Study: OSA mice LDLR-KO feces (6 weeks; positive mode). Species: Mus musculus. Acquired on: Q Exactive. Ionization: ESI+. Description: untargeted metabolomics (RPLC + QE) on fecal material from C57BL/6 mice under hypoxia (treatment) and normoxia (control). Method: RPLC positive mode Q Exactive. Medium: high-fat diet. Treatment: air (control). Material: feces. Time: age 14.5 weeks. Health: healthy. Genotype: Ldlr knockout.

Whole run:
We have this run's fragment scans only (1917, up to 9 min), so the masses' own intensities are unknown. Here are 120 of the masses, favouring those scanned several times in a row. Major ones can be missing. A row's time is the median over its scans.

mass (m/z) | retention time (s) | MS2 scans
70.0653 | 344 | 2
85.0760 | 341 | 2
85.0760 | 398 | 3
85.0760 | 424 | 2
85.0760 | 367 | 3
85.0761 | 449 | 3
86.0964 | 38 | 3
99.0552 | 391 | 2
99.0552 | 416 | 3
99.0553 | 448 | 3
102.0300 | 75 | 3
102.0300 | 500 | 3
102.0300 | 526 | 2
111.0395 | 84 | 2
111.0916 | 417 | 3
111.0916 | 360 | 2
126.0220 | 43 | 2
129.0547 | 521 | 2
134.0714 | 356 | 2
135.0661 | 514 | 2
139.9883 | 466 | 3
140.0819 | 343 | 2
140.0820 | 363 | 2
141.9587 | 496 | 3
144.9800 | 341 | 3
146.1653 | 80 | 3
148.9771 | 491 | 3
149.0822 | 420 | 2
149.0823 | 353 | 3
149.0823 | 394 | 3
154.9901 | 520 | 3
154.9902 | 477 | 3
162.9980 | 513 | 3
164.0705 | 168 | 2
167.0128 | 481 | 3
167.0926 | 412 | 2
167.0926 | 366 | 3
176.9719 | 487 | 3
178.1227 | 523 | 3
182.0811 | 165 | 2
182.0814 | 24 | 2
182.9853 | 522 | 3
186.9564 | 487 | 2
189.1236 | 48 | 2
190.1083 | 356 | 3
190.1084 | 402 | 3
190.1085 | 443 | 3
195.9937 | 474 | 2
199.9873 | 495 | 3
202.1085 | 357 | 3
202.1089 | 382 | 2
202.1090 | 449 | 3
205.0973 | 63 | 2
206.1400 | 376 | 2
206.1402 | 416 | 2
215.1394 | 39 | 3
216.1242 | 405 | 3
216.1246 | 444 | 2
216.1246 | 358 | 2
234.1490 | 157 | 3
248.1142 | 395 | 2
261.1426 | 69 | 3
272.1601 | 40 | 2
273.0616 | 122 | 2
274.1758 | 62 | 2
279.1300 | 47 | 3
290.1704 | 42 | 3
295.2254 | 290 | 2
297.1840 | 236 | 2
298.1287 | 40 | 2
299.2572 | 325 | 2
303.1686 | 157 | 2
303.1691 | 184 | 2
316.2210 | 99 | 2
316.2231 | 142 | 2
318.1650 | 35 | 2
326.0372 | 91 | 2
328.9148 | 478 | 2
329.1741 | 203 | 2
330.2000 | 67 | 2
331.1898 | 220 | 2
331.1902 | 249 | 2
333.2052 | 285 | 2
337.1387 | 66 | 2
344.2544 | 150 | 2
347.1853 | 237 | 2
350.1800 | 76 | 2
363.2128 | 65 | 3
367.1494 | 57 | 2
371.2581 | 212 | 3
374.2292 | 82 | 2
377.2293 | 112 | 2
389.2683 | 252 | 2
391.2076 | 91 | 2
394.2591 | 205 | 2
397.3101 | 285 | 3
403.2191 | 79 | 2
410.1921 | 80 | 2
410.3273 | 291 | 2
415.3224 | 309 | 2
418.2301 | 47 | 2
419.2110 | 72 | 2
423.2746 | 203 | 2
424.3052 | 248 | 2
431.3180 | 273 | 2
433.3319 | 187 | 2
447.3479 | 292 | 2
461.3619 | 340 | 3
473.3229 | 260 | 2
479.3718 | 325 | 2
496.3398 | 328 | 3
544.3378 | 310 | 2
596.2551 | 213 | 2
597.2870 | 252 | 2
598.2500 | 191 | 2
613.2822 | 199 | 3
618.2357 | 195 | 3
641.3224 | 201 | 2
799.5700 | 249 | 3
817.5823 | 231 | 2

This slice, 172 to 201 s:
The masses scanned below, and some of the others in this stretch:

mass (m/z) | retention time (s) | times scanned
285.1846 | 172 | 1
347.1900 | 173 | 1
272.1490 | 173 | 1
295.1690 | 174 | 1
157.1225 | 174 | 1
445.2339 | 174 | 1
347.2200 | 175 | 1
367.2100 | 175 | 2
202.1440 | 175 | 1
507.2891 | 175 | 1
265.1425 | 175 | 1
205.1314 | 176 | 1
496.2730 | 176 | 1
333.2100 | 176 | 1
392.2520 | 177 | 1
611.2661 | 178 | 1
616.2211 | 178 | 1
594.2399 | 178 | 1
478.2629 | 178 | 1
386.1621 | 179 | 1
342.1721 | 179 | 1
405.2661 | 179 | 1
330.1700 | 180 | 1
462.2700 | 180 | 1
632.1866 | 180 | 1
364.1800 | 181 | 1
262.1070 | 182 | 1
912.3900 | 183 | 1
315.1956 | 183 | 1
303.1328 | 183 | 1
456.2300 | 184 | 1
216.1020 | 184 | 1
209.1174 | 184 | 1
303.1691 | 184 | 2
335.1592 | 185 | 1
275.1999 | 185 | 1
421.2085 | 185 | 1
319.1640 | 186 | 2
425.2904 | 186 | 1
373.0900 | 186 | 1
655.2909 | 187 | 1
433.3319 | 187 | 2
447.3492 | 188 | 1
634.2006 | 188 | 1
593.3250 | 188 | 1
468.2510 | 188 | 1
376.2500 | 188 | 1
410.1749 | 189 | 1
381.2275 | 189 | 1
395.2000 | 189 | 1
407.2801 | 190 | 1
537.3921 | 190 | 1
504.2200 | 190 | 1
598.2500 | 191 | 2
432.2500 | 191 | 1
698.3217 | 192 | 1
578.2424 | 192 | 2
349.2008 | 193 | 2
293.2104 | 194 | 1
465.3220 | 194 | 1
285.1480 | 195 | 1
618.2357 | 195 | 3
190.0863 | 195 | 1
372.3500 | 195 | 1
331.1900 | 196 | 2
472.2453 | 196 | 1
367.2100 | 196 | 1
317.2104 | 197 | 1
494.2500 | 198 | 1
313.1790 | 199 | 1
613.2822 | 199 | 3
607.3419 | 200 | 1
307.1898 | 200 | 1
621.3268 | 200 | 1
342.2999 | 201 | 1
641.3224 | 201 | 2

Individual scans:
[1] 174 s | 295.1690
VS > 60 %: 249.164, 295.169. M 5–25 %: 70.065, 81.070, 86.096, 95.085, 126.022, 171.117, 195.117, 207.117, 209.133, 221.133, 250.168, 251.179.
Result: Mass differences fit CO2 to 251.179, CH2O2 to 249.164. Fragments with one fitting formula: 171.117 C13H15+, 95.085 C7H11+, 86.096 C5H12N+, 81.070 C6H9+, 70.065 C4H8N+. Possible markers: 86.096 (leucine or isoleucine immonium).

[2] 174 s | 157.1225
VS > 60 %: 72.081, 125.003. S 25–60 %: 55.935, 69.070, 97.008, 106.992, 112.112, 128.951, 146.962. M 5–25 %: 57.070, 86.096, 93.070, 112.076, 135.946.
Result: Fragments with one fitting formula: 112.112 C7H14N+, 86.096 C5H12N+, 69.070 C5H9+, 57.070 C4H9+. Possible markers: 86.096 (leucine or isoleucine immonium).

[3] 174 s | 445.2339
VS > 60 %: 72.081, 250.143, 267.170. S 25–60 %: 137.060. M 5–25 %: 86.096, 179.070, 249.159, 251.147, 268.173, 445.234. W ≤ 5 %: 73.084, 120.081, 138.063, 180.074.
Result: Tentatively JBIR-94, COc1cc(CCC(=O)NCCCCNC(=O)CCc2ccc(O)c(OC)c2)ccc1O (C24H32N2O6, [M+H]+). Class: Phenols.
Possible structures for C24H32N2O6 [M+H]+ (probability):
JBIR-94, COc1cc(CCC(=O)NCCCCNC(=O)CCc2ccc(O)c(OC)c2)ccc1O 0.70
none of these 0.30
Assigned peaks:
445.234 C24H33N2O6+ (precursor)
267.170 C14H23N2O3+
250.143 C14H20NO3+
249.159 C14H21N2O2+
179.070 C10H11O3+
137.060 C8H9O2+
120.081 C8H10N+
86.096 C5H12N+
72.081 C4H10N+

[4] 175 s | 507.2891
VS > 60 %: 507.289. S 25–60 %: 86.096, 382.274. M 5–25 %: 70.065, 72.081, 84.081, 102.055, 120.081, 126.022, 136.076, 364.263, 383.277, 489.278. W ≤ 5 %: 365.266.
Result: Mass differences fit H2O to 489.278. Tentative formulas, best first: C27H43N2O5S+, score 0.51; C23H43N2O10+, score 0.14. If C27H43N2O5S+: assigned product ions: 489.278 C27H41N2O4S+, 382.274 C25H36NO2+, 364.263 C25H34NO+, 136.076 C8H10NO+, 126.022 C2H8NO3S+, 120.081 C8H10N+, 102.055 C4H8NO2+, 86.096 C5H12N+, 84.081 C5H10N+, 72.081 C4H10N+, 70.065 C4H8N+.

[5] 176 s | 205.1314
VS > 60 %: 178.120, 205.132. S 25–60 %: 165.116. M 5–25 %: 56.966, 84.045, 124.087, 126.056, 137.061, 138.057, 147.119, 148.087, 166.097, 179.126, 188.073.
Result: Best ion formula, uncertain: C10H18N2NaO+. A better scan would help confirm this.
Assigned peaks:
205.132 C10H18N2NaO+ (precursor)
178.120 C9H17NNaO+ (HCN lost)
165.116 C10H15NO+•
84.045 C4H6NO+

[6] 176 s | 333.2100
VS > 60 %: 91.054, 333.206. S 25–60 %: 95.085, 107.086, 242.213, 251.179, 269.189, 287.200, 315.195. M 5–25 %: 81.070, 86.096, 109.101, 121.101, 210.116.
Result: Fragments with one fitting formula: 121.101 C9H13+, 109.101 C8H13+, 107.086 C8H11+, 95.085 C7H11+, 91.054 C7H7+, 86.096 C5H12N+, 81.070 C6H9+. Possible markers: 91.054 (benzyl or tropylium), 86.096 (leucine or isoleucine immonium).

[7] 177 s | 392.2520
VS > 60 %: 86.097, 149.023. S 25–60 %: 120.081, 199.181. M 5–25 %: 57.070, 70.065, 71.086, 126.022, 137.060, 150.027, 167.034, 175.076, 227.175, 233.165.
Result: Tentatively Leu-Ile-Phe, CCC(C)C(NC(=O)C(N)CC(C)C)C(=O)NC(Cc1ccccc1)C(=O)O or a related isomer (C21H33N3O4, [M+H]+). Class: Polypeptides.
Assigned peaks:
233.165 C14H21N2O+
227.175 C12H23N2O2+
199.181 C11H23N2O+
175.076 C11H11O2+
167.034 C8H7O4+
149.023 C8H5O3+
137.060 C8H9O2+
120.081 C8H10N+
86.097 C5H12N+
71.086 C5H11+
70.065 C4H8N+
57.070 C4H9+

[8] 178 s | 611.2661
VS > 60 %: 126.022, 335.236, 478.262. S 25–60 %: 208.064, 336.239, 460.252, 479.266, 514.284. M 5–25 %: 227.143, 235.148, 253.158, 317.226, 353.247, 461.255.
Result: C26H47N2O10S2+; most likely C26H43NO10S2 as [M+NH4]+. No structure assigned. Class: Steroids and steroid derivatives.
Assigned peaks:
514.284 C26H44NO7S+ (H3NO3S lost)
478.262 C22H40NO10+
460.252 C22H38NO9+
227.143 C16H19O+
208.064 C7H14NO4S+
126.022 C2H8NO3S+

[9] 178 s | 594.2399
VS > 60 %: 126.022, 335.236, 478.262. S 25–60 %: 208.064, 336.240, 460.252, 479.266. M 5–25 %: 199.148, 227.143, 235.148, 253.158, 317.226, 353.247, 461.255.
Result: Appears at about the same time as scan 8, and together they fit one molecule, C26H43NO10S2, as [M+NH4]+ there and [M+H]+ here. That would make the ion C26H44NO10S2+.
Possible structures for C26H43NO10S2 [M+H]+ (probability):
CC(CCC(=O)NCCS(=O)(=O)O)C1CCC2C3C(=O)CC4CC(OS(=O)(=O)O)CCC4(C)C3CC(O)C12C (in silico) 0.04
CC(CCC(=O)NCCS(=O)(=O)O)C1CCC2C3C(OS(=O)(=O)O)CC4CC(=O)CCC4(C)C3CC(O)C12C (in silico) 0.03
CC(CCC(=O)NCCS(=O)(=O)O)C1CCC2C3C(O)CC4CC(=O)CCC4(C)C3CC(OS(=O)(=O)O)C12C (in silico) 0.03
none of these 0.90
Assigned peaks:
460.252 C22H38NO9+
353.247 C24H33O2+
335.236 C24H31O+
317.226 C24H29+
253.158 C18H21O+
235.148 C18H19+
227.143 C16H19O+
208.064 C7H14NO4S+
199.148 C15H19+
126.022 C2H8NO3S+

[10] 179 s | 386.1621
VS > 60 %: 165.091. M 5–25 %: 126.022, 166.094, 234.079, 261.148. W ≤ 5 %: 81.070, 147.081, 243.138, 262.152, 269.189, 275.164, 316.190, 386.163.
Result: Tentatively alpha-CEHC taurine, Cc1c(C)c2c(c(C)c1O)CCC(C)(CCC(=O)NCCS(=O)(=O)O)O2 (C18H27NO6S, [M+H]+). Class: Benzopyrans.
Possible structures for C18H27NO6S [M+H]+ (probability):
alpha-CEHC taurine, Cc1c(C)c2c(c(C)c1O)CCC(C)(CCC(=O)NCCS(=O)(=O)O)O2 0.68
none of these 0.32
Assigned peaks:
386.163 C18H28NO6S+ (precursor)
261.148 C16H21O3+
234.079 C9H16NO4S+
165.091 C10H13O2+
126.022 C2H8NO3S+

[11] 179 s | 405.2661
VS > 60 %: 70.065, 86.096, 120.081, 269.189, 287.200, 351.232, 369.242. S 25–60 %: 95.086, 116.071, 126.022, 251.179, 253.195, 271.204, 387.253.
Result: Fragments with one fitting formula: 120.081 C8H10N+, 116.071 C5H10NO2+, 95.086 C7H11+, 86.096 C5H12N+, 70.065 C4H8N+. Possible markers: 120.081 (phenylalanine immonium), 86.096 (leucine or isoleucine immonium), 70.065 (proline immonium).

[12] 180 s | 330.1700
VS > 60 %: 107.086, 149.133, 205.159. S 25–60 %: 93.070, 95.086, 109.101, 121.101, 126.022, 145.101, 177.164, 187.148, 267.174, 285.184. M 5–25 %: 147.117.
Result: Tentative formulas, best first: C19H24NO4+, score 0.63. If C19H24NO4+: assigned ions: 205.159 C14H21O+, 187.148 C14H19+, 177.164 C13H21+, 149.133 C11H17+, 147.117 C11H15+, 145.101 C11H13+, 121.101 C9H13+, 109.101 C8H13+, 107.086 C8H11+, 95.086 C7H11+, 93.070 C7H9+.

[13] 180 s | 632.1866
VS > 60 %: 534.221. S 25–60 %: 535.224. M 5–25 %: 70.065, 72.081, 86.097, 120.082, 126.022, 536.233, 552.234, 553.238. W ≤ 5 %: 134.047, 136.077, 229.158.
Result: Fragments with one fitting formula: 86.097 C5H12N+, 72.081 C4H10N+, 70.065 C4H8N+. Possible markers: 86.097 (leucine or isoleucine immonium), 70.065 (proline immonium).

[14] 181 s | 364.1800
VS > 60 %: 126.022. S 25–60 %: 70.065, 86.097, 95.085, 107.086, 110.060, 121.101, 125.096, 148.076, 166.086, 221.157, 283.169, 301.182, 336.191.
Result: Fragments with one fitting formula: 121.101 C9H13+, 107.086 C8H11+, 95.085 C7H11+, 86.097 C5H12N+, 70.065 C4H8N+. Possible markers: 86.097 (leucine or isoleucine immonium), 70.065 (proline immonium).

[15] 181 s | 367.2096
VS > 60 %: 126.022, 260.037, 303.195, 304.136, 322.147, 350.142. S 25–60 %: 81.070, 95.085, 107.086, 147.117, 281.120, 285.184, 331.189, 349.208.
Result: Mass differences fit 2 H2O to 331.189, CH2O2 + H2O to 303.195. Fragments with one fitting formula: 147.117 C11H15+, 107.086 C8H11+, 95.085 C7H11+, 81.070 C6H9+.

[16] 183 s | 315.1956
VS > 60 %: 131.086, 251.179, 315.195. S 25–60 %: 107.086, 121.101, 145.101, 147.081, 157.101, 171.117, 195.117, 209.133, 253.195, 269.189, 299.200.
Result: Mass differences fit CH2O2 to 269.189, CH2O2 + H2O to 251.179. Fragments with one fitting formula: 171.117 C13H15+, 157.101 C12H13+, 145.101 C11H13+, 131.086 C10H11+, 121.101 C9H13+, 107.086 C8H11+.

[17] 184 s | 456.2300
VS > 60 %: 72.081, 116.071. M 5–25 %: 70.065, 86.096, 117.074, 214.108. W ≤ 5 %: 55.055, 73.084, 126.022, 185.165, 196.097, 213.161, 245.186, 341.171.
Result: Fragments with one fitting formula: 116.071 C5H10NO2+, 86.096 C5H12N+, 72.081 C4H10N+, 70.065 C4H8N+. Possible markers: 70.065 (proline immonium).

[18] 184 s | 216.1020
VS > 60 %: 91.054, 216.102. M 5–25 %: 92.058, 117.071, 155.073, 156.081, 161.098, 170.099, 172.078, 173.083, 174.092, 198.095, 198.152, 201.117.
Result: Ion formula C13H14NO2+; adduct and structure open. A better scan would help confirm this.
Assigned peaks:
216.102 C13H14NO2+ (precursor)
174.092 C11H12NO+ (C2H2O lost)
173.083 C11H11NO+•
156.081 C11H10N+ (C2H4O2 lost)
155.073 C11H9N+•
91.054 C7H7+

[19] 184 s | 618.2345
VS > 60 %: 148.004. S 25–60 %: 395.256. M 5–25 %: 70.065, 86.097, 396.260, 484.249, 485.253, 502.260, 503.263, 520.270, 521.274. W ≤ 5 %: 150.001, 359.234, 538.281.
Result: Tentatively 3-Sulfocholyltaurine, CC(CCC(=O)NCCS(=O)(=O)O)C1CCC2C3C(O)CC4CC(OS(=O)(=O)O)CCC4(C)C3CC(O)C12C or a related isomer (C26H45NO10S2, [M+Na]+). Class: Steroids and steroid derivatives.
Possible structures for C26H45NO10S2 [M+Na]+ (probability):
3-Sulfocholyltaurine, CC(CCC(=O)NCCS(=O)(=O)O)C1CCC2C3C(O)CC4CC(OS(=O)(=O)O)CCC4(C)C3CC(O)C12C 0.14
CC(CCC(=O)NCCS(=O)(=O)O)C1CCC2C3C(OS(=O)(=O)O)CC4CC(O)CCC4(C)C3CC(O)C12C 0.09
CC(CCC(=O)NCCS(=O)(=O)O)C1CCC2C3C(OS(=O)(=O)O)C(O)C4CC(O)CCC4(C)C3CCC12C 0.07
none of these 0.70
Assigned peaks:
538.281 C26H45NNaO7S+ (SO3 lost)
520.270 C26H43NNaO6S+ (H2O4S lost)
148.004 C2H7NNaO3S+
86.097 C5H12N+
70.065 C4H8N+

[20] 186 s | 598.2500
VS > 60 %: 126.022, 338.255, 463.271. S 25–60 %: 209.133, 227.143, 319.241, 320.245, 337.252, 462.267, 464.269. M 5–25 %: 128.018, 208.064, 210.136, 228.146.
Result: Not annotated.

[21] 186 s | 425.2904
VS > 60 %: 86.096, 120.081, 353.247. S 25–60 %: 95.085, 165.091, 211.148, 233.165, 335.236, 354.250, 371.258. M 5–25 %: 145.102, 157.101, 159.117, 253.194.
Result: Mass differences fit 3 H2O to 371.258. Fragments with one fitting formula: 159.117 C12H15+, 157.101 C12H13+, 145.102 C11H13+, 120.081 C8H10N+, 95.085 C7H11+, 86.096 C5H12N+. Possible markers: 120.081 (phenylalanine immonium), 86.096 (leucine or isoleucine immonium).

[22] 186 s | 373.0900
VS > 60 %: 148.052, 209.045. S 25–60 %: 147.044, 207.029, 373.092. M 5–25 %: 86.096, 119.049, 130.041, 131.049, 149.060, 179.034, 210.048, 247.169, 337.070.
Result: Mass differences fit 2 H2O to 337.070. Fragments with one fitting formula: 86.096 C5H12N+.

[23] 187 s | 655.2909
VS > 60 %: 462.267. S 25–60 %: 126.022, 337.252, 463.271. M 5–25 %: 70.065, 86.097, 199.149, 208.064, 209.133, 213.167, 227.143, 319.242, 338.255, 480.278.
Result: C28H51N2O11S2+; most likely C28H47NO11S2 as [M+NH4]+. No structure assigned. Class: Steroids and steroid derivatives.
Assigned peaks:
227.143 C16H19O+
213.167 C13H25S+
208.064 C7H14NO4S+
199.149 C15H19+
126.022 C2H8NO3S+
86.097 C5H12N+
70.065 C4H8N+

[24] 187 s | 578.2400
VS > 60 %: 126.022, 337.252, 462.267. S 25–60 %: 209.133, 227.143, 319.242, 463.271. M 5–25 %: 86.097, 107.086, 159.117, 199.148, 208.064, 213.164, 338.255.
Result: Tentatively 3-Sulfocholyltaurine, CC(CCC(=O)NCCS(=O)(=O)O)C1CCC2C3C(O)CC4CC(OS(=O)(=O)O)CCC4(C)C3CC(O)C12C or a related isomer (C26H45NO10S2, [M+H-H2O]+). Class: Steroids and steroid derivatives.
Possible structures (probability):
3-Sulfocholyltaurine, CC(CCC(=O)NCCS(=O)(=O)O)C1CCC2C3C(O)CC4CC(OS(=O)(=O)O)CCC4(C)C3CC(O)C12C as [M+H-H2O]+ 0.20
CC(CCC(=O)NCCS(=O)(=O)O)C1CCC2C3C(OS(=O)(=O)O)CC4CC(O)CCC4(C)C3CC(O)C12C as [M+H-H2O]+ 0.07
CC(CCC(=O)NCCS(=O)(=O)O)C1CCC2C3C(O)C=C4CC(OS(=O)(=O)O)CCC4(C)C3CCC12C as [M+H]+ 0.06
none of these 0.67
Assigned peaks:
462.267 C22H40NO9+
337.252 C24H33O+
319.242 C24H31+
227.143 C16H19O+
213.164 C16H21+
209.133 C16H17+
208.064 C7H14NO4S+
199.148 C15H19+
159.117 C12H15+
126.022 C2H8NO3S+
107.086 C8H11+
86.097 C5H12N+

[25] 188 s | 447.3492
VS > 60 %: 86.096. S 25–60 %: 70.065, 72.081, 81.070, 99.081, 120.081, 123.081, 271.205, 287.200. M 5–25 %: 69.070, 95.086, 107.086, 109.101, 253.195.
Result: Fragments with one fitting formula: 120.081 C8H10N+, 109.101 C8H13+, 107.086 C8H11+, 95.086 C7H11+, 86.096 C5H12N+, 81.070 C6H9+, 72.081 C4H10N+, 70.065 C4H8N+, 69.070 C5H9+. Possible markers: 120.081 (phenylalanine immonium), 86.096 (leucine or isoleucine immonium), 70.065 (proline immonium).

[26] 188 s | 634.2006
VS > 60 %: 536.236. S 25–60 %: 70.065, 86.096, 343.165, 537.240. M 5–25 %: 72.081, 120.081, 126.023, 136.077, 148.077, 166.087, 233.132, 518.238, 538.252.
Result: Fragments with one fitting formula: 120.081 C8H10N+, 86.096 C5H12N+, 72.081 C4H10N+, 70.065 C4H8N+. Possible markers: 120.081 (phenylalanine immonium), 86.096 (leucine or isoleucine immonium), 70.065 (proline immonium).

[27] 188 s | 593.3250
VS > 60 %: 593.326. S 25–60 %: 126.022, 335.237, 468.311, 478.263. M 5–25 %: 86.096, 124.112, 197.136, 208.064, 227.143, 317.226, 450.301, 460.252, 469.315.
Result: Fragments with one fitting formula: 124.112 C8H14N+, 86.096 C5H12N+. Possible markers: 86.096 (leucine or isoleucine immonium). Tentative formulas, best first: C31H49N2O7S+, score 0.23.

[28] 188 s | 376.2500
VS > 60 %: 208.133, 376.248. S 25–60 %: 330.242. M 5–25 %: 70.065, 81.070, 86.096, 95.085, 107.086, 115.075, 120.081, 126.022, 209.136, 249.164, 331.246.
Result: Best ion formula, uncertain: C22H34NO4+. A better scan would help confirm this.
Assigned peaks:
376.248 C22H34NO4+ (precursor)
330.242 C21H32NO2+ (CH2O2 lost)
249.164 C19H21+
208.133 C12H18NO2+
120.081 C8H10N+
115.075 C6H11O2+
107.086 C8H11+
95.085 C7H11+
86.096 C5H12N+
81.070 C6H9+
70.065 C4H8N+

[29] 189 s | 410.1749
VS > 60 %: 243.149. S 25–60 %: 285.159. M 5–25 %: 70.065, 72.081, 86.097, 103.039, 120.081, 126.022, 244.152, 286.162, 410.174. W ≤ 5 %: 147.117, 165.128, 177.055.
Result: Best ion formula, uncertain: C19H28N3O5S+.
Assigned peaks:
410.174 C19H28N3O5S+ (precursor)
285.159 C17H21N2O2+
243.149 C15H19N2O+
177.055 C10H9O3+
165.128 C11H17O+
147.117 C11H15+
126.022 C2H8NO3S+
120.081 C8H10N+
103.039 C4H7O3+
86.097 C5H12N+
72.081 C4H10N+
70.065 C4H8N+

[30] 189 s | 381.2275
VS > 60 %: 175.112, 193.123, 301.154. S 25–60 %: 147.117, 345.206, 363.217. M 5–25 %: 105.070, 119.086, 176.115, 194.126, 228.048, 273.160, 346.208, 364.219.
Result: C21H33O6+; most likely C21H32O6 as [M+H]+. No structure assigned.
Assigned peaks:
363.217 C21H31O5+ (H2O lost)
345.206 C21H29O4+ (2 H2O lost)
193.123 C12H17O2+
175.112 C12H15O+
147.117 C11H15+
119.086 C9H11+
105.070 C8H9+

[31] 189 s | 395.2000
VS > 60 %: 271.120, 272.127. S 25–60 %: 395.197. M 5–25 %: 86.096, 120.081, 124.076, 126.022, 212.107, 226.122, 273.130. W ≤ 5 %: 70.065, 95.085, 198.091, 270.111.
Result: Best ion formula, uncertain: C23H27N2O4+.
Assigned peaks:
395.197 C23H27N2O4+ (precursor)
272.127 C16H18NO3+
271.120 C16H17NO3+•
270.111 C16H16NO3+
226.122 C15H16NO+
212.107 C14H14NO+
198.091 C13H12NO+
124.076 C7H10NO+
120.081 C8H10N+
86.096 C5H12N+
70.065 C4H8N+

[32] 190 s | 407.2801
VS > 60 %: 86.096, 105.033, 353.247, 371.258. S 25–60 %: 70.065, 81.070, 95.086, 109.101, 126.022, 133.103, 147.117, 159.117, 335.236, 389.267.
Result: Mass differences fit 2 H2O to 371.258, 3 H2O to 353.247. Fragments with one fitting formula: 159.117 C12H15+, 147.117 C11H15+, 109.101 C8H13+, 95.086 C7H11+, 86.096 C5H12N+, 81.070 C6H9+, 70.065 C4H8N+. Possible markers: 86.096 (leucine or isoleucine immonium), 70.065 (proline immonium). Tentative formulas, best first: C25H35N4O+, score 0.45.

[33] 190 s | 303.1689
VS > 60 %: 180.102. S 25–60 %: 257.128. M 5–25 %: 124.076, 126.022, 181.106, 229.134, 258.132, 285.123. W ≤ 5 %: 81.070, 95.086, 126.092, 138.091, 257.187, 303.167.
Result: Best ion formula, uncertain: C17H23N2O3+. A better scan would help confirm this.
Assigned peaks:
303.167 C17H23N2O3+ (precursor)
257.128 C15H17N2O2+ (C2H6O lost)
229.134 C14H17N2O+ (C3H6O2 lost)
180.102 C10H14NO2+
138.091 C8H12NO+
124.076 C7H10NO+
95.086 C7H11+

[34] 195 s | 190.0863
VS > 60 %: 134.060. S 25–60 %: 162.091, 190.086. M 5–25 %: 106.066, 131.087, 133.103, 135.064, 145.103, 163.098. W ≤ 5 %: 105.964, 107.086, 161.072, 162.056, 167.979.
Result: Ion formula C11H12NO2+; adduct and structure open.
Assigned peaks:
190.086 C11H12NO2+ (precursor)
162.091 C10H12NO+ (CO lost)
134.060 C8H8NO+ (C3H4O lost)
107.086 C8H11+ (C3HNO2 lost)

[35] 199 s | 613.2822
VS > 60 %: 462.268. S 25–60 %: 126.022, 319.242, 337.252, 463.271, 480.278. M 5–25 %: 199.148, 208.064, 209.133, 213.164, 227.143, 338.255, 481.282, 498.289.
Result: This mass peaks at the same time as that of scan 19, and the two masses fit one molecule, C26H45NO10S2, as [M+Na]+ there and [M+NH4]+ here. Tentatively 3-Sulfocholyltaurine, CC(CCC(=O)NCCS(=O)(=O)O)C1CCC2C3C(O)CC4CC(OS(=O)(=O)O)CCC4(C)C3CC(O)C12C or a related isomer (C26H45NO10S2, [M+NH4]+). Class: Steroids and steroid derivatives.
Possible structures for C26H45NO10S2 [M+NH4]+ (probability):
3-Sulfocholyltaurine, CC(CCC(=O)NCCS(=O)(=O)O)C1CCC2C3C(O)CC4CC(OS(=O)(=O)O)CCC4(C)C3CC(O)C12C 0.28
CC(CCC(=O)NCCS(=O)(=O)O)C1CCC2C3C(OS(=O)(=O)O)CC4CC(O)CCC4(C)C3CC(O)C12C 0.14
CC(CCC(=O)NCCS(=O)(=O)O)C1CCC2C3C(O)CC4CC(O)CCC4(C)C3CC(OS(=O)(=O)O)C12C (in silico) 0.03
none of these 0.55
Assigned peaks:
498.289 C23H48NO6S2+
462.268 C22H40NO9+
227.143 C16H19O+
213.164 C16H21+
208.064 C7H14NO4S+
199.148 C15H19+
126.022 C2H8NO3S+

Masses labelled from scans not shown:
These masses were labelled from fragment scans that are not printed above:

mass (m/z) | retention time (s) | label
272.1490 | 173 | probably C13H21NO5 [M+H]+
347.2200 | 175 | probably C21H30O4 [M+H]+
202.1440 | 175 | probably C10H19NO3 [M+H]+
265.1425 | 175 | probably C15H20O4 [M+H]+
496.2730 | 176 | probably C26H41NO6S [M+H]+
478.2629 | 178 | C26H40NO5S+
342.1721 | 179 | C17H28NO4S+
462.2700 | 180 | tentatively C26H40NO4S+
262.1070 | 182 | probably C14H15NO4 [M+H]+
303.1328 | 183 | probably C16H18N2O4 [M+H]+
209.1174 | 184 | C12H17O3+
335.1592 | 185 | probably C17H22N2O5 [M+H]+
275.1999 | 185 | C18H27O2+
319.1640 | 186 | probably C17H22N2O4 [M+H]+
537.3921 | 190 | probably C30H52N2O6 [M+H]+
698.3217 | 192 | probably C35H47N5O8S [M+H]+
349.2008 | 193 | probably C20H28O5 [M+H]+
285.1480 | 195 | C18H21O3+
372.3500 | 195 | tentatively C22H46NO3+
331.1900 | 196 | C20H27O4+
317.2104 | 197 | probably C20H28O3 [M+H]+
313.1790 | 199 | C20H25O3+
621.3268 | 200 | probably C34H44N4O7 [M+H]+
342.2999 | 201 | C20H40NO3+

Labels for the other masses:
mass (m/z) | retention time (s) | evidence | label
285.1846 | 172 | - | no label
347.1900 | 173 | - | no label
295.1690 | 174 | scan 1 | no label
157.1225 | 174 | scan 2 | no label
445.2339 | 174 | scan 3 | tentatively JBIR-94, C24H32N2O6 [M+H]+
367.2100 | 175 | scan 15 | no label
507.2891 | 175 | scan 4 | no label
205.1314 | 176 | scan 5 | tentatively C10H18N2NaO+
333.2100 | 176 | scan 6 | no label
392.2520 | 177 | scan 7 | tentatively Leu-Ile-Phe or an isomer, C21H33N3O4 [M+H]+
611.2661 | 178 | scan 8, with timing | probably [M+NH4]+ of the molecule that gives 594.2399 (C26H43NO10S2)
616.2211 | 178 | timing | probably [M+Na]+ of the molecule that gives 594.2399 (C26H43NO10S2)
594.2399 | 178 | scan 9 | probably C26H43NO10S2 [M+H]+
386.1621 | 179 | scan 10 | tentatively alpha-CEHC taurine, C18H27NO6S [M+H]+
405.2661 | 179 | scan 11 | no label
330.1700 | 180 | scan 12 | no label
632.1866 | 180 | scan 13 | no label
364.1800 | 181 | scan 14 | no label
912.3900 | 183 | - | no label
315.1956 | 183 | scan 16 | no label
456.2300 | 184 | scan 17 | no label
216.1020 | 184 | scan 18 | probably C13H14NO2+
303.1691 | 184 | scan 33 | tentatively C17H23N2O3+
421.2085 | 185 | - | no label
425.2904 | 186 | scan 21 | no label
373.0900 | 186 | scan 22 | no label
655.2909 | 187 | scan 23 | probably C28H47NO11S2 [M+NH4]+
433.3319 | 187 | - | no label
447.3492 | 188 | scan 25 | no label
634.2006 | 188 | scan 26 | no label
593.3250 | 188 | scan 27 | no label
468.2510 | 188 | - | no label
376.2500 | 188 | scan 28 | tentatively C22H34NO4+
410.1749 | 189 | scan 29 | tentatively C19H28N3O5S+
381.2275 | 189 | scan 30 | probably C21H32O6 [M+H]+
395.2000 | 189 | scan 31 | tentatively C23H27N2O4+
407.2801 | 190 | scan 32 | no label
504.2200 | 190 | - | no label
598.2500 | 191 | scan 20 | no label
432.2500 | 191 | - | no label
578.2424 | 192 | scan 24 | tentatively 3-Sulfocholyltaurine or an isomer, C26H45NO10S2 [M+H-H2O]+
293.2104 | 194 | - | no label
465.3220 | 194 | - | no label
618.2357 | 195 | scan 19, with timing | probably [M+Na]+ of the molecule that gives 613.2822 (tentatively 3-Sulfocholyltaurine or an isomer)
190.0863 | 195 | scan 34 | C11H12NO2+
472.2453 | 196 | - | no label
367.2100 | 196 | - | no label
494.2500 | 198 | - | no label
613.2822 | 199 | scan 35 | tentatively 3-Sulfocholyltaurine or an isomer, C26H45NO10S2 [M+NH4]+
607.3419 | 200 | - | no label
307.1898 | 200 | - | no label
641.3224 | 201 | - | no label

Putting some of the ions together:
- At 178 s, 3 masses probably come from one molecule, C26H43NO10S2: 594.2399 [M+H]+, 616.2211 [M+Na]+ and 611.2661 [M+NH4]+.
- At 199 s, 2 masses probably come from one molecule, tentatively 3-Sulfocholyltaurine or an isomer (C26H45NO10S2): 613.2822 [M+NH4]+ and 618.2357 [M+Na]+.